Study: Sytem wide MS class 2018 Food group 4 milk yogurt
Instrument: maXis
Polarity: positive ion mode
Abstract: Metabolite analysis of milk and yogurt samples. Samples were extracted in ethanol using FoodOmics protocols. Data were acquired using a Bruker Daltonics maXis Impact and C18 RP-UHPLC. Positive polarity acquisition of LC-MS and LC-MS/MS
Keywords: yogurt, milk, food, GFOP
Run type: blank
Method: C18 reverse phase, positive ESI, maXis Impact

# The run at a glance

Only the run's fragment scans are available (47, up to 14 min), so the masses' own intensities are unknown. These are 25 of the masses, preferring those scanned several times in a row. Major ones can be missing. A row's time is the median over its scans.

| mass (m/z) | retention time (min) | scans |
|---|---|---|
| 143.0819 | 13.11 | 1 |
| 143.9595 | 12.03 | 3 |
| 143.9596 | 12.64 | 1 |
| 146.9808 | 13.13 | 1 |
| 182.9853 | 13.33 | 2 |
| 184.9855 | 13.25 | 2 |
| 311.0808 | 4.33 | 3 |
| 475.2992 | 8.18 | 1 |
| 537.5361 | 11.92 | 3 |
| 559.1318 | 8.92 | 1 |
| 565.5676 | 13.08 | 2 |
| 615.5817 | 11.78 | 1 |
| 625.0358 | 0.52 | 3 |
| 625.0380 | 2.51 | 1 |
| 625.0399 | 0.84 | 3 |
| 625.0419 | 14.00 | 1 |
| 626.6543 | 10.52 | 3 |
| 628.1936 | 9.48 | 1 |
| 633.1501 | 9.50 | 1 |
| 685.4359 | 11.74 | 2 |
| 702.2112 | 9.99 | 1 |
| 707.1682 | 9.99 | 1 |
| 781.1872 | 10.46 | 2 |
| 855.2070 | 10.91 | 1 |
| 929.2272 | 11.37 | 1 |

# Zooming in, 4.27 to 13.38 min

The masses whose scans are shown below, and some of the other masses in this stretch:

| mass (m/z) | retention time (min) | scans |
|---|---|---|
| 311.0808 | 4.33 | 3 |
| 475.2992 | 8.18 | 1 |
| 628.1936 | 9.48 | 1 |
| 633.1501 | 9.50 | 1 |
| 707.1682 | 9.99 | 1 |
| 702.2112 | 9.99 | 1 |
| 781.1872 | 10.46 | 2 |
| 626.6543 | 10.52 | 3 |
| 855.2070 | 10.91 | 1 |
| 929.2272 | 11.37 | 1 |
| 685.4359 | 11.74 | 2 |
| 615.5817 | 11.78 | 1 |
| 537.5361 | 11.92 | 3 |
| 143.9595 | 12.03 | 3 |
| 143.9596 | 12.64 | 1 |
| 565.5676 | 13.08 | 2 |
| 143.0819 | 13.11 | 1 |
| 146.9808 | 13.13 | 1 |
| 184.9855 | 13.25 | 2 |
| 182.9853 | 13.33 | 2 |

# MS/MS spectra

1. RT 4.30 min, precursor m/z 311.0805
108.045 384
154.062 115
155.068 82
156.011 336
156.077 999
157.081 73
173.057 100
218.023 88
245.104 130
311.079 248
[M+H]+ of C12H14N4O4S, probably Sulfadimethoxine, COc1cc(NS(=O)(=O)c2ccc(N)cc2)nc(OC)n1. Estimated probability 0.78. Class: Benzene and substituted derivatives.
Annotated peaks: m/z 311.079 C12H15N4O4S+ precursor; m/z 245.104 C12H13N4O2+ (loss of H2O2S); m/z 218.023 C6H8N3O4S+ from *S(=O)(=O)Nc1cc(OC)nc(OC)n1; m/z 173.057 C6H9N2O4+; m/z 156.077 C6H10N3O2+ from *Nc1cc(OC)nc(OC)n1; m/z 156.011 C6H6NO2S+ from *S(=O)(=O)c1ccc(N)cc1; m/z 154.062 C8H10O3+•; m/z 108.045 C6H6NO+
Candidates for C12H14N4O4S [M+H]+, with the chance of each: 78% Sulfadimethoxine, COc1cc(NS(=O)(=O)c2ccc(N)cc2)nc(OC)n1; 9% sulphamoprine, COc1cc(OC)nc(NS(=O)(=O)c2ccc(N)cc2)n1; 5% Sulfadoxine, COc1ncnc(NS(=O)(=O)c2ccc(N)cc2)c1OC; 8% other

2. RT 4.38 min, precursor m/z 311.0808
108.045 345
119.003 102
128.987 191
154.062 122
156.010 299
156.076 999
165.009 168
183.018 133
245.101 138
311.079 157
[M+H]+ of C12H14N4O4S, probably Sulfadimethoxine, COc1cc(NS(=O)(=O)c2ccc(N)cc2)nc(OC)n1. Estimated probability 0.75. Class: Benzene and substituted derivatives.
Annotated peaks: m/z 311.079 C12H15N4O4S+ precursor; m/z 156.076 C6H10N3O2+ from *Nc1cc(OC)nc(OC)n1; m/z 156.010 C4H4N4OS+•; m/z 154.062 C8H10O3+•; m/z 108.045 C6H6NO+
Candidates for C12H14N4O4S [M+H]+, with the chance of each: 75% Sulfadimethoxine, COc1cc(NS(=O)(=O)c2ccc(N)cc2)nc(OC)n1; 9% sulphamoprine, COc1cc(OC)nc(NS(=O)(=O)c2ccc(N)cc2)n1; 5% Sulfadoxine, COc1ncnc(NS(=O)(=O)c2ccc(N)cc2)c1OC; 11% other

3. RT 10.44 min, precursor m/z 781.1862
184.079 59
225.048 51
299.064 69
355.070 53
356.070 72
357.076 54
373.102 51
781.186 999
Reads as siloxane background ion. A better scan would help confirm this. Estimated probability 0.93.

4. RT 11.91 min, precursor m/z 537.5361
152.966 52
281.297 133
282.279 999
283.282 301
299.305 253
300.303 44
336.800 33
[M+H]+ of C34H68N2O2; a weak lead is N-[2-(hexadecanoylamino)ethyl]hexadecanamide, CCCCCCCCCCCCCCCC(=O)NCCNC(=O)CCCCCCCCCCCCCCC or something close to it. Estimated probability 0.68. Class: Fatty Acyls.
Annotated peaks: m/z 299.305 C18H39N2O+; m/z 282.279 C18H36NO+

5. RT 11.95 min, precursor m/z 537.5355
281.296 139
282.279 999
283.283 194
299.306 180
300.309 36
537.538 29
[M+H]+ of C34H68N2O2; a weak lead is N-[2-(hexadecanoylamino)ethyl]hexadecanamide, CCCCCCCCCCCCCCCC(=O)NCCNC(=O)CCCCCCCCCCCCCCC or something close to it. Estimated probability 0.68. Class: Fatty Acyls.
Annotated peaks: m/z 537.538 C34H69N2O2+ precursor; m/z 299.306 C18H39N2O+; m/z 282.279 C18H36NO+; m/z 281.296 C18H37N2+

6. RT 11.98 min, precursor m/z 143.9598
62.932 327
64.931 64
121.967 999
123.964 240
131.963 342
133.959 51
Reads as inorganic or metal-containing ion. Estimated probability 0.80.

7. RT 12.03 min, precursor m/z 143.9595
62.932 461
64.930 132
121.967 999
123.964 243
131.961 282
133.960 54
Reads as inorganic or metal-containing ion. Estimated probability 0.80.

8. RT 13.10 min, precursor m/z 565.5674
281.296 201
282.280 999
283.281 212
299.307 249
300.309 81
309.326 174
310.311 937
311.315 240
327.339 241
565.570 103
Best ion formula, uncertain: C36H73N2O2+. This spectrum alone may not be enough to confirm it. Estimated probability 0.83.
Annotated peaks: m/z 565.570 C36H73N2O2+ precursor; m/z 310.311 C20H40NO+; m/z 309.326 C20H41N2+; m/z 282.280 C18H36NO+; m/z 281.296 C18H37N2+
Candidates for C36H72N2O2 [M+H]+, with the chance of each: 11% N-[2-(hexadecanoylamino)ethyl]octadecanamide, CCCCCCCCCCCCCCCCCC(=O)NCCNC(=O)CCCCCCCCCCCCCCC; 5% CCCCCCCCCCCCCCCC(=O)NCCN(CC)C(=O)CCCCCCCCCCCCCCC (in silico); 84% other

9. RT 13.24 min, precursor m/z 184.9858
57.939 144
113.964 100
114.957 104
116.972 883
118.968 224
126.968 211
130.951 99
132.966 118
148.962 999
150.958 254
Reads as inorganic or metal-containing ion. Estimated probability 0.80.

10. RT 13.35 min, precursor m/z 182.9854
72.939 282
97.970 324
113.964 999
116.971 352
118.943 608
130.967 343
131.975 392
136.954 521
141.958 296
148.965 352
Reads as inorganic or metal-containing ion. Estimated probability 0.80.

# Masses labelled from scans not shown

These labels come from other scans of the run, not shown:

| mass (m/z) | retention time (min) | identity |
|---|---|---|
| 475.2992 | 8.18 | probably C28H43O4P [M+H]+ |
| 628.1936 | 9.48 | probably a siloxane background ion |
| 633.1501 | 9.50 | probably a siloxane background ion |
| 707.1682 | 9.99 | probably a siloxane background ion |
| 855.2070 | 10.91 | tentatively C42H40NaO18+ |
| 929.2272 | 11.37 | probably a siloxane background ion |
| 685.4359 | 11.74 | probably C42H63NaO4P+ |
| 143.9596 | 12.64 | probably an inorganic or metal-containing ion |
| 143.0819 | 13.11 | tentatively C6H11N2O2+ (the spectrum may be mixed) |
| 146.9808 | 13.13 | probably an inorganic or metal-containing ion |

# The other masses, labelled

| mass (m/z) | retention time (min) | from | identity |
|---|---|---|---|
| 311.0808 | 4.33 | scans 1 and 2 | likely Sulfadimethoxine, C12H14N4O4S [M+H]+, often an added standard |
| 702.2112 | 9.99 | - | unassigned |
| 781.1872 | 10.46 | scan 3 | probably a siloxane background ion |
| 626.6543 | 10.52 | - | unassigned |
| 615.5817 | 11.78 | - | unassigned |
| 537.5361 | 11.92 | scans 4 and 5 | tentatively N-[2-(hexadecanoylamino)ethyl]hexadecanamide or an isomer, C34H68N2O2 [M+H]+, usually a lab contaminant |
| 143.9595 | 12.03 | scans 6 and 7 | probably an inorganic or metal-containing ion |
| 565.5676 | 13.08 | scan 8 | tentatively C36H73N2O2+ |
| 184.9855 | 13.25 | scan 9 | probably an inorganic or metal-containing ion |
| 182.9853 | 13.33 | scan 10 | probably an inorganic or metal-containing ion |